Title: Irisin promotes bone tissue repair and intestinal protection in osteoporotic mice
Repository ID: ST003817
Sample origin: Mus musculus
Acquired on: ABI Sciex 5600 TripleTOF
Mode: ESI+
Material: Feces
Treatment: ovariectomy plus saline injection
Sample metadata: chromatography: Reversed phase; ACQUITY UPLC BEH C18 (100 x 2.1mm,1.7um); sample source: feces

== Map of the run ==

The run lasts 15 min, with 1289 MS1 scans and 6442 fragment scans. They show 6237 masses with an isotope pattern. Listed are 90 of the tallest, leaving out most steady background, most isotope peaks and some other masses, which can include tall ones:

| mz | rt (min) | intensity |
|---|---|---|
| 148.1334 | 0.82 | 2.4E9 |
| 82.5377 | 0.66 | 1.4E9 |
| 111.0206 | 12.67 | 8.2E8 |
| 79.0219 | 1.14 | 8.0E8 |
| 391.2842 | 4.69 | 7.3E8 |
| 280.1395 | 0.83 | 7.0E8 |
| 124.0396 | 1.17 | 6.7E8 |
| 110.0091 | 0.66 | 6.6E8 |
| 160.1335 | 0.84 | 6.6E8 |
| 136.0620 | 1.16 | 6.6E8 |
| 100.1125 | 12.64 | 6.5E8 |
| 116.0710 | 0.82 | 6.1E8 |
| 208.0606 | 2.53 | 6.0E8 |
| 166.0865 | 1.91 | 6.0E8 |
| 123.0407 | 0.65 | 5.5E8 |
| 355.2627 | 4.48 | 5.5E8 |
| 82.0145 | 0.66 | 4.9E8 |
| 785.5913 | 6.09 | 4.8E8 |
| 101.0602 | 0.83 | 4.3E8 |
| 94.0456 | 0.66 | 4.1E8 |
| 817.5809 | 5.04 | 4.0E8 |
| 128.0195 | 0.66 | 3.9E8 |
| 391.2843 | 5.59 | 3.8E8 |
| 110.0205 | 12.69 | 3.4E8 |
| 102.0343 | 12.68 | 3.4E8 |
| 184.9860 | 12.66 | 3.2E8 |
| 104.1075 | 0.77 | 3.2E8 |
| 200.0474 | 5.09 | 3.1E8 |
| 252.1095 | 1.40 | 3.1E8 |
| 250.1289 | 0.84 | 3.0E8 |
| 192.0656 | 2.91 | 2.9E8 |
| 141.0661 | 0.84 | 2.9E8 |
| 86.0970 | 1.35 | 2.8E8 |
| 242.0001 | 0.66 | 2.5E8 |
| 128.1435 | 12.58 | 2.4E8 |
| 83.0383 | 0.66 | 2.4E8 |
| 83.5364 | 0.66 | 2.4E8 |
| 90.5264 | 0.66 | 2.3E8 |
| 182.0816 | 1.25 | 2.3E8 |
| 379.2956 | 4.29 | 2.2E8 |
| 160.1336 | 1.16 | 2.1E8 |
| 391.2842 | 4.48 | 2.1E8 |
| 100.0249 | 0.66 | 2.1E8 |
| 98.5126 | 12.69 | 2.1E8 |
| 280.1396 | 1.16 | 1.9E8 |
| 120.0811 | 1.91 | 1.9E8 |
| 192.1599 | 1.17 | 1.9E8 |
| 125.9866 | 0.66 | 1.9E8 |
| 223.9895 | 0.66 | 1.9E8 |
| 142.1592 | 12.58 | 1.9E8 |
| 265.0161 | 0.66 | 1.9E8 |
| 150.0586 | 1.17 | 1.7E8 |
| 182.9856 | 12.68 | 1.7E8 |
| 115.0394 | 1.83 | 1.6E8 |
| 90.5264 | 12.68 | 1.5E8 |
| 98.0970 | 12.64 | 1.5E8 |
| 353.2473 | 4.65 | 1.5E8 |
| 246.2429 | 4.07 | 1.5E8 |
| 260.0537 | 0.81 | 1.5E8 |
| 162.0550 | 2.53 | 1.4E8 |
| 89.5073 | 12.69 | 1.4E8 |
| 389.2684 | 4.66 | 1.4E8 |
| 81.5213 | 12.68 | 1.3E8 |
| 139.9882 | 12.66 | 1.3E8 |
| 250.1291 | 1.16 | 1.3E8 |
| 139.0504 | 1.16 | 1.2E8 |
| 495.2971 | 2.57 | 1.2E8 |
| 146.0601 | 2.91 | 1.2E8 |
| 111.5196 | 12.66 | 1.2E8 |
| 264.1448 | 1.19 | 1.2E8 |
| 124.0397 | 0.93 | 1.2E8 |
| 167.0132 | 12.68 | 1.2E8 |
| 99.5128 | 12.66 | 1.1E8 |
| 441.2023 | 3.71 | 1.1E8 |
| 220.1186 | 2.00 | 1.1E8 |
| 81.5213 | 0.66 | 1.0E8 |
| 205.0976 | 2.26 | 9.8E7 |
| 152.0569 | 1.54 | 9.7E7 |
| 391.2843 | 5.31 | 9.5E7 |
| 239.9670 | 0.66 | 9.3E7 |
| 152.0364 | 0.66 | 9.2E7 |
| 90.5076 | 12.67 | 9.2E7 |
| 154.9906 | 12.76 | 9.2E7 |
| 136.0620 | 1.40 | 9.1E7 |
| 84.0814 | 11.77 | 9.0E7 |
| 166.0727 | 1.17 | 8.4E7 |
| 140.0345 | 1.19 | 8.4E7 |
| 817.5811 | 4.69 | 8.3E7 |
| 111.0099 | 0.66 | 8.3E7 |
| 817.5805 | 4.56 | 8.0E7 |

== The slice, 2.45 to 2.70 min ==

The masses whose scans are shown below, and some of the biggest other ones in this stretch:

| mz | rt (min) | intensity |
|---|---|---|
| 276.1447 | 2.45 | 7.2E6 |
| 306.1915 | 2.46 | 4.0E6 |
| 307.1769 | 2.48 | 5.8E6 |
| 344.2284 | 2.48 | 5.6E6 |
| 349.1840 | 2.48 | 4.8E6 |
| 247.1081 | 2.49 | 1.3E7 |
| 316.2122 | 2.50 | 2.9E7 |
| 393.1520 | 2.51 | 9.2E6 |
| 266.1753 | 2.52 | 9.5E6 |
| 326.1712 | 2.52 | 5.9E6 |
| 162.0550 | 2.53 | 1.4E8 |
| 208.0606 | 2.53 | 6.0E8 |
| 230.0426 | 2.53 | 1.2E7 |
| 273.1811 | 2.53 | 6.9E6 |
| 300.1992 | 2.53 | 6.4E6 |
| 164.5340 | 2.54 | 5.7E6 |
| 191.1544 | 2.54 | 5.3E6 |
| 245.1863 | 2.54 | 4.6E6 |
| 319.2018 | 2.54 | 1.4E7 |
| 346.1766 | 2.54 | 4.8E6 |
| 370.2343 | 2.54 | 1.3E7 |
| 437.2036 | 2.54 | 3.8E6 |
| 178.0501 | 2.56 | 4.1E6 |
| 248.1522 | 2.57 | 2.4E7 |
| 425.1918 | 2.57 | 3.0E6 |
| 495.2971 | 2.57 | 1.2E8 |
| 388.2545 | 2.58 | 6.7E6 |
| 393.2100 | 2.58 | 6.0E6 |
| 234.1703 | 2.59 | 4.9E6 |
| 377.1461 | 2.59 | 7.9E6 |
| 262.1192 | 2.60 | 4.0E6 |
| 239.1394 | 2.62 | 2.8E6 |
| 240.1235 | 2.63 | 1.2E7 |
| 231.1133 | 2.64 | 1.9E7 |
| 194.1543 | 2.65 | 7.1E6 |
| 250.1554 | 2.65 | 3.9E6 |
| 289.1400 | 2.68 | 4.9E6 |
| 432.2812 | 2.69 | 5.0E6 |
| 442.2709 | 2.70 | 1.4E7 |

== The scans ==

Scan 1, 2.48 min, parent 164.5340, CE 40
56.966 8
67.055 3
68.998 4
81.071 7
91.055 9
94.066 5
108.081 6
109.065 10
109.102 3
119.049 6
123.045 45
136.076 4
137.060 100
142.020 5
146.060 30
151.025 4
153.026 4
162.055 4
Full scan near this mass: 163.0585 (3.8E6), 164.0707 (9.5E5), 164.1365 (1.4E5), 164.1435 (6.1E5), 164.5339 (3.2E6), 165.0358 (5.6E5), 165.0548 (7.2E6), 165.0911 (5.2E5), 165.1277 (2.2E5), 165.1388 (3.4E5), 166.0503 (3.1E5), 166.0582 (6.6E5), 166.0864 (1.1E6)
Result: Unassigned. The spectrum may be mixed.

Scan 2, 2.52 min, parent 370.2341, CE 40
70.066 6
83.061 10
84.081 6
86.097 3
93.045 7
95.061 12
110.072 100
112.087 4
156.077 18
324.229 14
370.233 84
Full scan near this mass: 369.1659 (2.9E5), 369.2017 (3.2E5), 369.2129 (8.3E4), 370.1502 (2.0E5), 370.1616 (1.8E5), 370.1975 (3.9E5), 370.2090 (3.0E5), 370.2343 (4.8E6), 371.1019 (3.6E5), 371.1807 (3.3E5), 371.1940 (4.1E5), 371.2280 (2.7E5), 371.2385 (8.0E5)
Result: Tentative composition C18H32N3O5+. (p = 0.84). Likely class: Carboxylic acids and derivatives.
Assigned peaks: 370.233 = precursor; 324.229 = C17H30N3O3+ (CH2O2 lost); 156.077 = C6H10N3O2+; 110.072 = C5H8N3+; 95.061 = C5H7N2+; 93.045 = C5H5N2+; 84.081 = C5H10N+; 83.061 = C4H7N2+; 70.066 = C4H8N+

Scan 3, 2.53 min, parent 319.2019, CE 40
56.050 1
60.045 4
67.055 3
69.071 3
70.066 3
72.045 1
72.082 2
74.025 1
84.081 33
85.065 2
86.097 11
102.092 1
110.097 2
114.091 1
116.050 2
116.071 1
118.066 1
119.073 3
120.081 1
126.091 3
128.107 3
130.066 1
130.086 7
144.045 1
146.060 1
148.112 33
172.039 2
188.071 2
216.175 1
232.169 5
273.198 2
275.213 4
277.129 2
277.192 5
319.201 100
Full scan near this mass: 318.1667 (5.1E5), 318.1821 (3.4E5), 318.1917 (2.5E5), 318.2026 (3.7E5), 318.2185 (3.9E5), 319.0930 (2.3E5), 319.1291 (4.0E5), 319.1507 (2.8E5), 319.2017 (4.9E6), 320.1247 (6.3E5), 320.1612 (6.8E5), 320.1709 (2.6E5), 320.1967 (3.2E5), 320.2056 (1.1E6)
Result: Formula only (level 4): C18H26N2O3, [M+H]+.
Assigned peaks: 319.201 = precursor; 277.192 = C16H25N2O2+ (C2H2O lost); 275.213 = C17H27N2O+ (CO2 lost); 273.198 = C17H25N2O+ (CH2O2 lost); 216.175 = C15H22N+; 188.071 = C11H10NO2+; 172.039 = C10H6NO2+; 148.112 = C10H14N+; 146.060 = C9H8NO+; 130.086 = C6H12NO2+; 128.107 = C7H14NO+; 126.091 = C7H12NO+; 120.081 = C8H10N+; 119.073 = C8H9N+•; 118.066 = C8H8N+; 116.050 = C8H6N+; 110.097 = C7H12N+; 86.097 = C5H12N+; 85.065 = C5H9O+; 84.081 = C5H10N+; 72.082 = C4H10N+; 72.045 = C3H6NO+; 70.066 = C4H8N+; 69.071 = C5H9+; 67.055 = C5H7+; 60.045 = C2H6NO+

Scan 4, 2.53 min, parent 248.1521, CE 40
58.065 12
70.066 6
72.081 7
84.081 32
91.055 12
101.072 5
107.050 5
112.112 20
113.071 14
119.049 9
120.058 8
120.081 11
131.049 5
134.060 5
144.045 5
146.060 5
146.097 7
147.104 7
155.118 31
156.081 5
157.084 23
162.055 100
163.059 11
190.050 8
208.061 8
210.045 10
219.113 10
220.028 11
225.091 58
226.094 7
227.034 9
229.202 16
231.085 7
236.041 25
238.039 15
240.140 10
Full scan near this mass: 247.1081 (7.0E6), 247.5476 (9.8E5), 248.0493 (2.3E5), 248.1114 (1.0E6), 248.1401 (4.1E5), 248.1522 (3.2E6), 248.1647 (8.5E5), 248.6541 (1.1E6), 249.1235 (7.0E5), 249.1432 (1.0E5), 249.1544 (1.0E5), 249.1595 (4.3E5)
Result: Reads as multiply charged ion. Another ion of the same compound would help confirm this. (p = 0.90) The spectrum may be mixed.

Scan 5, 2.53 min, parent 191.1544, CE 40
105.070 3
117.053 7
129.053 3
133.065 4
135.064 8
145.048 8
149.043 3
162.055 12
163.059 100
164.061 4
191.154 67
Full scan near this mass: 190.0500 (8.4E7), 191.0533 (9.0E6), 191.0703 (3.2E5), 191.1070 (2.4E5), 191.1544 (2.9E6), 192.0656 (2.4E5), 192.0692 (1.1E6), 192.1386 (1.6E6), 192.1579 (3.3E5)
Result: The ion is C12H19N2+. Possibly formed in the source. The spectrum may be mixed.

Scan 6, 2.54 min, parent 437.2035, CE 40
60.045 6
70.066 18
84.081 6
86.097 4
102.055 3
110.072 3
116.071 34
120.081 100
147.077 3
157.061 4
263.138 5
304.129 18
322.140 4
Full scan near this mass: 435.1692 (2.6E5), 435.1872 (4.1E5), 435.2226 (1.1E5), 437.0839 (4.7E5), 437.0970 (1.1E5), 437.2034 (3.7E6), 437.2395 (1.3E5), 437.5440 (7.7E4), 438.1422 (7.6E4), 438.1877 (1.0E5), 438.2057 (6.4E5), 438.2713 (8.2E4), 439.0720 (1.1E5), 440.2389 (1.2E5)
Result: Ion C20H29N4O7+, likely [M+H]+ of C20H28N4O7; structure open. The call may need more than this one scan. (p = 0.70).
Candidates for C20H28N4O7 [M+H]+, with the chance of each: CC(NC(=O)C(N)Cc1ccc(O)cc1)C(=O)N1CCCC1C(=O)NC(CO)C(=O)O (in silico) 7%; CC(N)C(=O)NC(Cc1ccc(O)cc1)C(=O)N1CCCC1C(=O)NC(CO)C(=O)O (in silico) 5%; other 88%
Assigned peaks: 304.129 = C15H18N3O4+; 157.061 = C6H9N2O3+; 120.081 = C8H10N+; 116.071 = C5H10NO2+; 86.097 = C5H12N+; 84.081 = C5H10N+; 70.066 = C4H8N+; 60.045 = C2H6NO+

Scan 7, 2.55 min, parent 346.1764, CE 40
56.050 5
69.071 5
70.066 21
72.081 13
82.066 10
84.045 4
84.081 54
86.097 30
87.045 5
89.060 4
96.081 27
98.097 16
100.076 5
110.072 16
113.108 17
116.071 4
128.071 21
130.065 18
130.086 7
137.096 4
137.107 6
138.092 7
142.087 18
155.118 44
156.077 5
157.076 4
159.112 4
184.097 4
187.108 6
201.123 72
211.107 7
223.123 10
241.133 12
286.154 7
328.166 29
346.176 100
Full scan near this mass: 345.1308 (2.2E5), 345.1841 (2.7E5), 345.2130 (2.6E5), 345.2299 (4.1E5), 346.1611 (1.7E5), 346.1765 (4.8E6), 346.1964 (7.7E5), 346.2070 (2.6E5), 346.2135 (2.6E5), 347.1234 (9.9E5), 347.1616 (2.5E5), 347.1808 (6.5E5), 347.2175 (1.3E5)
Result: Tentative composition C18H24N3O4+. (p = 0.70).
Candidates for C18H23N3O4 [M+H]+, with the chance of each: CC(=O)NC(CCCCNCC(=O)c1c[nH]c2ccccc12)C(=O)O (in silico) 16%; other 84%
Assigned peaks: 346.176 = precursor; 328.166 = C18H22N3O3+ (H2O lost); 241.133 = C12H19NO4+•; 223.123 = C15H15N2+; 201.123 = C9H17N2O3+; 187.108 = C8H15N2O3+; 184.097 = C9H14NO3+; 159.112 = C7H15N2O2+; 157.076 = C10H9N2+; 156.077 = C6H10N3O2+; 155.118 = C8H15N2O+; 142.087 = C7H12NO2+; 138.092 = C8H12NO+; 137.107 = C8H13N2+; 137.096 = C9H13O+; 130.086 = C6H12NO2+; 130.065 = C9H8N+; 128.071 = C6H10NO2+; 116.071 = C5H10NO2+; 113.108 = C6H13N2+; 110.072 = C5H8N3+; 100.076 = C5H10NO+; 98.097 = C6H12N+; 96.081 = C6H10N+; 87.045 = C4H7O2+; 86.097 = C5H12N+; 84.081 = C5H10N+; 84.045 = C4H6NO+; 82.066 = C5H8N+; 72.081 = C4H10N+; 70.066 = C4H8N+; 69.071 = C5H9+; 56.050 = C3H6N+

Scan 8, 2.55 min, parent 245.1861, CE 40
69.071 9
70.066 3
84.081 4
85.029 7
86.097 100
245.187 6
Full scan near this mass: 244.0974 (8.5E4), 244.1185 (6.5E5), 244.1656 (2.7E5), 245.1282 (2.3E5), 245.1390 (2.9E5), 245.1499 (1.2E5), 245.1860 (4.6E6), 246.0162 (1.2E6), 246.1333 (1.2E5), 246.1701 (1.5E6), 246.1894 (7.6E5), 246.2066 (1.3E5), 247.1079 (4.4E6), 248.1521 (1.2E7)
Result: Tentatively Leucylleucine, CC(C)CC(N)C(=O)NC(CC(C)C)C(=O)O or a related isomer (C12H24N2O3, [M+H]+). (p = 0.66). Likely class: Carboxylic acids and derivatives.
Candidates for C12H24N2O3 [M+H]+, with the chance of each: Leucylleucine, CC(C)CC(N)C(=O)NC(CC(C)C)C(=O)O 11%; Isoleucylisoleucine, CCC(C)C(N)C(=O)NC(C(=O)O)C(C)CC 6%; H-Leu-Ile-OH, CCC(C)C(NC(=O)C(N)CC(C)C)C(=O)O 6%; H-Ile-Leu-OH, CCC(C)C(N)C(=O)NC(CC(C)C)C(=O)O 3%; other 74%
Assigned peaks: 245.187 = precursor; 86.097 = C5H12N+; 85.029 = C4H5O2+; 69.071 = C5H9+

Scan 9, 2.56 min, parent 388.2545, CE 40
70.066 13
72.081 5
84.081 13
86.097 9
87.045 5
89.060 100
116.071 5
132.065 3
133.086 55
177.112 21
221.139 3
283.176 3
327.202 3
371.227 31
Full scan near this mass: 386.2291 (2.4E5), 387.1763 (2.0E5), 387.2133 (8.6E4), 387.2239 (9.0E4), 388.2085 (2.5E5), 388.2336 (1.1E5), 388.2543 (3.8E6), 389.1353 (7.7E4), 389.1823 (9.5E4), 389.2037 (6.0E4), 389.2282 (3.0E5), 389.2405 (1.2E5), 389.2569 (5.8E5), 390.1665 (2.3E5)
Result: Likely Octaethylene glycol, OCCOCCOCCOCCOCCOCCOCCOCCO (C16H34O9, [M+NH4]+). (p = 0.88). Likely class: Organooxygen compounds.
Candidates for C16H34O9 [M+NH4]+, with the chance of each: Octaethylene glycol, OCCOCCOCCOCCOCCOCCOCCOCCO 88%; other 12%
Assigned peaks: 371.227 = C16H35O9+ (NH3 lost); 177.112 = C8H17O4+; 133.086 = C6H13O3+; 89.060 = C4H9O2+; 87.045 = C4H7O2+

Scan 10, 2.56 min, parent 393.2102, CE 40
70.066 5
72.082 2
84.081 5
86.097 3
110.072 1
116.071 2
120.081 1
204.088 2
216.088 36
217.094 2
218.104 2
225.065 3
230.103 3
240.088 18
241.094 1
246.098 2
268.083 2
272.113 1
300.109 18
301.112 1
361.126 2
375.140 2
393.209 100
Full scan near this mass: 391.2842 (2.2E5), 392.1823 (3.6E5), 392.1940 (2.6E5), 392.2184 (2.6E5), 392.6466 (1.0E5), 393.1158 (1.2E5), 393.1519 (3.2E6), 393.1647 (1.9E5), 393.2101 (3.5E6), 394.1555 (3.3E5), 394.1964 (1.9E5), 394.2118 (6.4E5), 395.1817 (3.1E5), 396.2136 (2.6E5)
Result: Comes out with scan 9, and the two masses fit one molecule, C16H34O9, as [M+NH4]+ there and [M+Na]+ here. From this scan alone: Low-mass fragments fit 86.097 C5H12N+, 84.081 C5H10N+, 72.082 C4H10N+, 70.066 C4H8N+. The spectrum may be mixed.

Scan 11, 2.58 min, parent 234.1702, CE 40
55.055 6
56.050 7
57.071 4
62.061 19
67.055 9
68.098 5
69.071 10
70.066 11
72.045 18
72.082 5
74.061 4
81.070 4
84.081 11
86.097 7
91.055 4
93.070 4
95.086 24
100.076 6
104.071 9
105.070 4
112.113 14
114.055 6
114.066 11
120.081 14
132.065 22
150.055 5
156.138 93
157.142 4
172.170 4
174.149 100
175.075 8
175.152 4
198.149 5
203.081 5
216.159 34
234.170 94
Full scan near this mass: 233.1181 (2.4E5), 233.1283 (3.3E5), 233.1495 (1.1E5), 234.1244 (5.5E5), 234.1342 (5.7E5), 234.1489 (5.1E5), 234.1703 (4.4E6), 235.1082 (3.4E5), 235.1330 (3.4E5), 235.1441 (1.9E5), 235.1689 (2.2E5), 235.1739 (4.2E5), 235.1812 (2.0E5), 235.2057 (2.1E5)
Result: Ion C11H24NO4+, likely [M+H]+ of C11H23NO4; structure open. (p = 0.95).
Candidates for C11H23NO4 [M+H]+, with the chance of each: CCCCCC(O)C(CC(=O)O)NCCO (in silico) 11%; other 89%
Assigned peaks: 234.170 = precursor; 216.159 = C11H22NO3+ (H2O lost); 198.149 = C11H20NO2+ (2 H2O lost); 174.149 = C9H20NO2+ (C2H4O2 lost); 172.170 = C10H22NO+ (CH2O3 lost); 156.138 = C9H18NO+ (C2H6O3 lost); 132.065 = C5H10NO3+; 120.081 = C8H10N+; 114.055 = C5H8NO2+; 112.113 = C7H14N+; 104.071 = C4H10NO2+; 100.076 = C5H10NO+; 95.086 = C7H11+; 86.097 = C5H12N+; 84.081 = C5H10N+; 74.061 = C3H8NO+; 72.082 = C4H10N+; 72.045 = C3H6NO+; 70.066 = C4H8N+; 69.071 = C5H9+; 67.055 = C5H7+; 62.061 = C2H8NO+; 56.050 = C3H6N+; 55.055 = C4H7+

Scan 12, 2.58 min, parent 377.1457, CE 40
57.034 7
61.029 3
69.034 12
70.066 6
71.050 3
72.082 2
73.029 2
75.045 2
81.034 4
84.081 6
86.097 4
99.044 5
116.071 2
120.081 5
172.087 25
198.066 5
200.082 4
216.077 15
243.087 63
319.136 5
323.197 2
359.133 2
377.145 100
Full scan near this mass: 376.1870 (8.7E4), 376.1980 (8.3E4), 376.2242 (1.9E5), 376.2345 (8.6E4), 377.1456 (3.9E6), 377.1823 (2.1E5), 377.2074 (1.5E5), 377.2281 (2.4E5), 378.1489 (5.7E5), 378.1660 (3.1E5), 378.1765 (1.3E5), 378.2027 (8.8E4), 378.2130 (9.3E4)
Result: Likely Riboflavin, Cc1cc2nc3c(=O)[nH]c(=O)nc-3n(CC(O)C(O)C(O)CO)c2cc1C (C17H20N4O6, [M+H]+). (p = 0.85). Likely class: Pteridines and derivatives. This scan alone may not settle the call.
Candidates for C17H20N4O6 [M+H]+, with the chance of each: Riboflavin, Cc1cc2nc3c(=O)[nH]c(=O)nc-3n(CC(O)C(O)C(O)CO)c2cc1C 85%; Cc1cc2nc3[nH]c(=O)n(CC(O)C(O)C(O)CO)c(=O)c3nc2cc1C 3%; other 12%
Assigned peaks: 377.145 = precursor; 243.087 = C11H15O6+; 216.077 = C11H10N3O2+; 200.082 = C11H10N3O+; 198.066 = C11H8N3O+; 172.087 = C10H10N3+; 120.081 = C8H10N+; 99.044 = C5H7O2+; 86.097 = C5H12N+; 84.081 = C5H10N+; 81.034 = C5H5O+; 71.050 = C4H7O+; 70.066 = C4H8N+; 69.034 = C4H5O+; 61.029 = C2H5O2+; 57.034 = C3H5O+

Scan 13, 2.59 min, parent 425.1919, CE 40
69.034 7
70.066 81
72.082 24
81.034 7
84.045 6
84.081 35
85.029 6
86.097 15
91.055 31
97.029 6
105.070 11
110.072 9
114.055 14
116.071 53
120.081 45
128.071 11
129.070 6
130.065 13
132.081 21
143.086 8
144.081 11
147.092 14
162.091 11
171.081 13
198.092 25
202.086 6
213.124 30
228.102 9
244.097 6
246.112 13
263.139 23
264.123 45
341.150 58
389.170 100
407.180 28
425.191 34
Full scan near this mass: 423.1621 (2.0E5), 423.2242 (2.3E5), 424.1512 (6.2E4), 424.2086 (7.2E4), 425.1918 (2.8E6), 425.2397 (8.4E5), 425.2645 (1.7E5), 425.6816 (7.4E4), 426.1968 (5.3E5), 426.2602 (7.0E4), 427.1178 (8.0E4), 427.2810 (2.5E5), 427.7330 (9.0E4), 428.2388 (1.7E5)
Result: Ion C20H29N2O8+, likely [M+H]+ of C20H28N2O8; structure open. (p = 0.93). Likely class: Carboxylic acids and derivatives.
Candidates for C20H28N2O8 [M+H]+, with the chance of each: O=C(CNC(Cc1ccccc1)C(=O)N1CCCC1C(=O)O)C(O)C(O)C(O)CO (in silico) 13%; O=C(O)C1CCCN1C(=O)C(Cc1ccccc1)NCC1(O)OC(CO)C(O)C1O (in silico) 4%; other 83%
Assigned peaks: 425.191 = precursor; 389.170 = C20H25N2O6+ (2 H2O lost); 341.150 = C19H21N2O4+; 264.123 = C14H18NO4+; 246.112 = C14H16NO3+; 244.097 = C14H14NO3+; 228.102 = C14H14NO2+; 213.124 = C10H17N2O3+; 198.092 = C13H12NO+; 171.081 = C12H11O+; 162.091 = C10H12NO+; 147.092 = C9H11N2+; 144.081 = C10H10N+; 143.086 = C11H11+; 132.081 = C9H10N+; 130.065 = C9H8N+; 129.070 = C10H9+; 128.071 = C6H10NO2+; 120.081 = C8H10N+; 116.071 = C5H10NO2+; 114.055 = C5H8NO2+; 105.070 = C8H9+; 97.029 = C5H5O2+; 91.055 = C7H7+; 86.097 = C5H12N+; 85.029 = C4H5O2+; 84.081 = C5H10N+; 84.045 = C4H6NO+; 81.034 = C5H5O+; 72.082 = C4H10N+; 70.066 = C4H8N+; 69.034 = C4H5O+

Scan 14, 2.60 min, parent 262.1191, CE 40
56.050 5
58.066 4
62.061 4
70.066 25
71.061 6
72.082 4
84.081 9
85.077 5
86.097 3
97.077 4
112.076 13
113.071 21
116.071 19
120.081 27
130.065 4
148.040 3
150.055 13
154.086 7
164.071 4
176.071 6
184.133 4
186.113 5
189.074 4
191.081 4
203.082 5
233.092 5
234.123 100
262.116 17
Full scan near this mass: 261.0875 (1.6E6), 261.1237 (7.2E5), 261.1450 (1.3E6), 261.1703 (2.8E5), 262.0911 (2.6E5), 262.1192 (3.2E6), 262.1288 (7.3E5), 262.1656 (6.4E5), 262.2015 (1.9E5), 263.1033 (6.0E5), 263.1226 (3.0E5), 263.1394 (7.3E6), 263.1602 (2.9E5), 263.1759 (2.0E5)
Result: Ion C13H16N3O3+, likely [M+H]+ of C13H15N3O3; structure open. (p = 0.94). Likely class: Azolidines.
Assigned peaks: 233.092 = C12H13N2O3+ (CH3N lost); 203.082 = C11H11N2O2+ (C2H5NO lost); 176.071 = C10H10NO2+ (C3H6N2O lost); 164.071 = C9H10NO2+ (C4H6N2O lost); 154.086 = C8H12NO2+; 150.055 = C8H8NO2+; 120.081 = C8H10N+; 116.071 = C5H10NO2+; 113.071 = C5H9N2O+; 112.076 = C6H10NO+; 97.077 = C5H9N2+; 85.077 = C4H9N2+; 84.081 = C5H10N+; 71.061 = C3H7N2+; 70.066 = C4H8N+; 62.061 = C2H8NO+; 56.050 = C3H6N+

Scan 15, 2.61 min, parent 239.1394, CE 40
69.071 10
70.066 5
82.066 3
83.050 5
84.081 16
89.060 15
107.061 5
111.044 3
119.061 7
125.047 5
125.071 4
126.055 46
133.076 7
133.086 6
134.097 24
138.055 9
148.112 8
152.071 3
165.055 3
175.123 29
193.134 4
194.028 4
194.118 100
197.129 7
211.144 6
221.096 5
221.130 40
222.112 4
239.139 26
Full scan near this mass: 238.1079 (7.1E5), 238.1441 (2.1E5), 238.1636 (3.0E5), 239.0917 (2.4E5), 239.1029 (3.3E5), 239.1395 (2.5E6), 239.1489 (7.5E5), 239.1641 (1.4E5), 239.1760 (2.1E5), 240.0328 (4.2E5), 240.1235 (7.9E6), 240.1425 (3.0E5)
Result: Ion C12H19N2O3+, likely [M+H]+ of C12H18N2O3; structure open. (p = 0.74).
Assigned peaks: 239.139 = precursor; 221.130 = C12H17N2O2+ (H2O lost); 211.144 = C11H19N2O2+ (CO lost); 197.129 = C10H17N2O2+ (C2H2O lost); 194.118 = C11H16NO2+ (CH3NO lost); 193.134 = C11H17N2O+ (CH2O2 lost); 175.123 = C11H15N2+ (CH2O2 + H2O lost); 148.112 = C10H14N+ (C2H5NO3 lost); 138.055 = C7H8NO2+; 134.097 = C9H12N+; 133.076 = C8H9N2+; 126.055 = C6H8NO2+; 119.061 = C7H7N2+; 107.061 = C6H7N2+; 84.081 = C5H10N+; 83.050 = C5H7O+; 70.066 = C4H8N+; 69.071 = C5H9+

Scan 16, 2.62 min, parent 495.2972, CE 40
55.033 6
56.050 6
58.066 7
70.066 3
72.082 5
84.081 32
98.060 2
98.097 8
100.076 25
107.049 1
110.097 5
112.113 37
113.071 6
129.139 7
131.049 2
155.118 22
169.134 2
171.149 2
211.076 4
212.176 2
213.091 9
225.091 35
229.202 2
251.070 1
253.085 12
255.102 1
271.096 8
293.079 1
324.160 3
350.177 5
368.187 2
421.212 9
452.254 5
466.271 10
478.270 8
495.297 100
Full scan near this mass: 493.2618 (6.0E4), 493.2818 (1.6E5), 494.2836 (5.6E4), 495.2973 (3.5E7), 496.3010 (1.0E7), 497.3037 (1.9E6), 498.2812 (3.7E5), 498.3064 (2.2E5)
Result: Ion C28H39N4O4+, likely [M+H]+ of C28H38N4O4; structure open. (p = 0.97). Likely class: Macrolactams.
Candidates for C28H38N4O4 [M+H]+, with the chance of each: O=C1CC2NCCCNCCCCN(CCCN1)C(=O)CCc1ccc(O)c(c1)Oc1ccc2cc1 (in silico) 17%; O=C1CC2NCCCNCCCCN(CCCN1)C(=O)C(Cc1ccc(O)cc1)c1cc2ccc1O (in silico) 3%; other 80%
Assigned peaks: 495.297 = precursor; 478.270 = C28H36N3O4+ (NH3 lost); 466.271 = C27H36N3O4+ (CH3N lost); 452.254 = C26H34N3O4+ (C2H5N lost); 368.187 = C22H26NO4+; 350.177 = C22H24NO3+; 324.160 = C20H22NO3+; 253.085 = C14H11N3O2+•; 225.091 = C15H13O2+; 213.091 = C14H13O2+; 212.176 = C11H22N3O+; 211.076 = C14H11O2+; 171.149 = C9H19N2O+; 169.134 = C9H17N2O+; 155.118 = C8H15N2O+; 131.049 = C9H7O+; 129.139 = C7H17N2+; 113.071 = C5H9N2O+; 112.113 = C7H14N+; 110.097 = C7H12N+; 100.076 = C5H10NO+; 98.097 = C6H12N+; 98.060 = C5H8NO+; 84.081 = C5H10N+; 72.082 = C4H10N+; 70.066 = C4H8N+; 58.066 = C3H8N+; 56.050 = C3H6N+

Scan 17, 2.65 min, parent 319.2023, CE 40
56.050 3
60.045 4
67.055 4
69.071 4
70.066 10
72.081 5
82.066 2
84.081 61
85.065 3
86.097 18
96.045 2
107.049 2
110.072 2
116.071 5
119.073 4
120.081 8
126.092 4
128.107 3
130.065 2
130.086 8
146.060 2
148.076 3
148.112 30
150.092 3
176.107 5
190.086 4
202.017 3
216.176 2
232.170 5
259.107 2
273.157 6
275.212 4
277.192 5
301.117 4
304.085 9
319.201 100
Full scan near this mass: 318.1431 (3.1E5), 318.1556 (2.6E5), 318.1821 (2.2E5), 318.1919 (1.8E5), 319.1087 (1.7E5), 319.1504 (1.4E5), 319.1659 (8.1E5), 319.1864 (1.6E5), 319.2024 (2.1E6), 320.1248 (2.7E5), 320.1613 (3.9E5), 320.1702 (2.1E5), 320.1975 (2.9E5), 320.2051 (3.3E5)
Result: Low-mass fragments fit 148.112 C10H14N+, 120.081 C8H10N+, 116.071 C5H10NO2+, 86.097 C5H12N+, 84.081 C5H10N+, 72.081 C4H10N+, 70.066 C4H8N+, 69.071 C5H9+, 67.055 C5H7+, 60.045 C2H6NO+, 56.050 C3H6N+. Commonly read as 86.097 (leucine or isoleucine immonium), 84.081 (lysine or pipecolate immonium), 70.066 (proline immonium), though other structures fit. Tentative formulas, best first: C18H27N2O3+ 0.49.

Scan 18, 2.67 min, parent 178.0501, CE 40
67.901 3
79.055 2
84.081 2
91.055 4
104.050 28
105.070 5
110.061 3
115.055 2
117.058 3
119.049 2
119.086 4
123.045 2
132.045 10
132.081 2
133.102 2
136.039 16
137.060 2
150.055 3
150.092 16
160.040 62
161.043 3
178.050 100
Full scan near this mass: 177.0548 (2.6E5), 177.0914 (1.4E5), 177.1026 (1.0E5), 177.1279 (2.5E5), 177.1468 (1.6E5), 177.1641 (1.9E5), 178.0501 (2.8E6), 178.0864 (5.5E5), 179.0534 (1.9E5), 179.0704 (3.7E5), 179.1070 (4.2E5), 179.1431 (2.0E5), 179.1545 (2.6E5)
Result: Ion C9H8NO3+, likely [M+H]+ of C9H7NO3; structure open. (p = 0.82).
Assigned peaks: 178.050 = precursor; 160.040 = C9H6NO2+ (H2O lost); 150.055 = C8H8NO2+ (CO lost); 136.039 = C7H6NO2+ (C2H2O lost); 132.045 = C8H6NO+ (CH2O2 lost); 104.050 = C7H6N+ (C2H2O3 lost); 91.055 = C7H7+ (C2HNO3 lost)

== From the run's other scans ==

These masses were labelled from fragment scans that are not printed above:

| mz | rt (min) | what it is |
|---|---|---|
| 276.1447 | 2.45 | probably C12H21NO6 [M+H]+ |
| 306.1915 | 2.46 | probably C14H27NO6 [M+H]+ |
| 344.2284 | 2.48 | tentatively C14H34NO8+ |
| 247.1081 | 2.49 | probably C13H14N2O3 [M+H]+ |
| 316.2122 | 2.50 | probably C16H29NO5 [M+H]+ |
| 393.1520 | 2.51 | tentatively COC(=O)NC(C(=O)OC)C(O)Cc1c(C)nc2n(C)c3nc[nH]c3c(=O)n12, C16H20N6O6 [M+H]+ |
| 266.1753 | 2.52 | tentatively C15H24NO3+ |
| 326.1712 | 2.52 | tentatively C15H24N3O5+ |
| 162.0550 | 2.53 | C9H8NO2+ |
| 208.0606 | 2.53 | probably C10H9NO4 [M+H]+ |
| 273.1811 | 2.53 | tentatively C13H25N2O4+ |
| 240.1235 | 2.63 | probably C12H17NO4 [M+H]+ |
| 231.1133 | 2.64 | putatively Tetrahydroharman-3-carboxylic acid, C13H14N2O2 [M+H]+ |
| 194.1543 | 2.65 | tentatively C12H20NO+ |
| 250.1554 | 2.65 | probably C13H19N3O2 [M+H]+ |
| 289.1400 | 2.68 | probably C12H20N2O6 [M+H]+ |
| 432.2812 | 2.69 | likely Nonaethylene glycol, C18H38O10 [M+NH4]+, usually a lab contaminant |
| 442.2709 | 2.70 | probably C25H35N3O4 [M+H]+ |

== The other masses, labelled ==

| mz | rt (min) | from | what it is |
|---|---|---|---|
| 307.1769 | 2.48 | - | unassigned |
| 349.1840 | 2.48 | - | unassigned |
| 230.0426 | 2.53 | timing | probably [M+Na]+ of the molecule that gives 208.0606 (C10H9NO4) |
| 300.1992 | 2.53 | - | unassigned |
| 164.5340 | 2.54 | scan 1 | unassigned |
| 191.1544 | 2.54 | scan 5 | probably C12H19N2+ (the spectrum may be mixed) |
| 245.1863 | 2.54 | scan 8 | tentatively Leucylleucine or an isomer, C12H24N2O3 [M+H]+ |
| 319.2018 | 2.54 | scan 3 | probably C18H26N2O3 [M+H]+ |
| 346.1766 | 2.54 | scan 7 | tentatively C18H24N3O4+ |
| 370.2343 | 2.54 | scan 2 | tentatively C18H32N3O5+ |
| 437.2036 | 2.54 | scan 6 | probably C20H28N4O7 [M+H]+ |
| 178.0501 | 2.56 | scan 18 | probably C9H7NO3 [M+H]+ |
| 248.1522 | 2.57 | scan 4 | probably a multiply charged ion |
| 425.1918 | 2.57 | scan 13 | probably C20H28N2O8 [M+H]+ |
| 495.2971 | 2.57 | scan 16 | probably C28H38N4O4 [M+H]+ |
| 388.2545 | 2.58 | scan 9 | likely Octaethylene glycol, C16H34O9 [M+NH4]+, usually a lab contaminant |
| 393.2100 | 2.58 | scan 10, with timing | probably [M+Na]+ of the molecule that gives 388.2545 (likely Octaethylene glycol), usually a lab contaminant |
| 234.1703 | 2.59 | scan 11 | probably C11H23NO4 [M+H]+ |
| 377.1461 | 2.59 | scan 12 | likely Riboflavin, C17H20N4O6 [M+H]+ |
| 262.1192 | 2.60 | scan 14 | probably C13H15N3O3 [M+H]+ |
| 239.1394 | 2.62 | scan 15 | probably C12H18N2O3 [M+H]+ |

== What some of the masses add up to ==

- At 2.53 min, 2 masses probably come from one molecule, C10H9NO4: 208.0606 [M+H]+ and 230.0426 [M+Na]+.
- At 2.58 min, 2 masses probably come from one molecule, likely Octaethylene glycol (C16H34O9), usually a lab contaminant: 388.2545 [M+NH4]+ and 393.2100 [M+Na]+.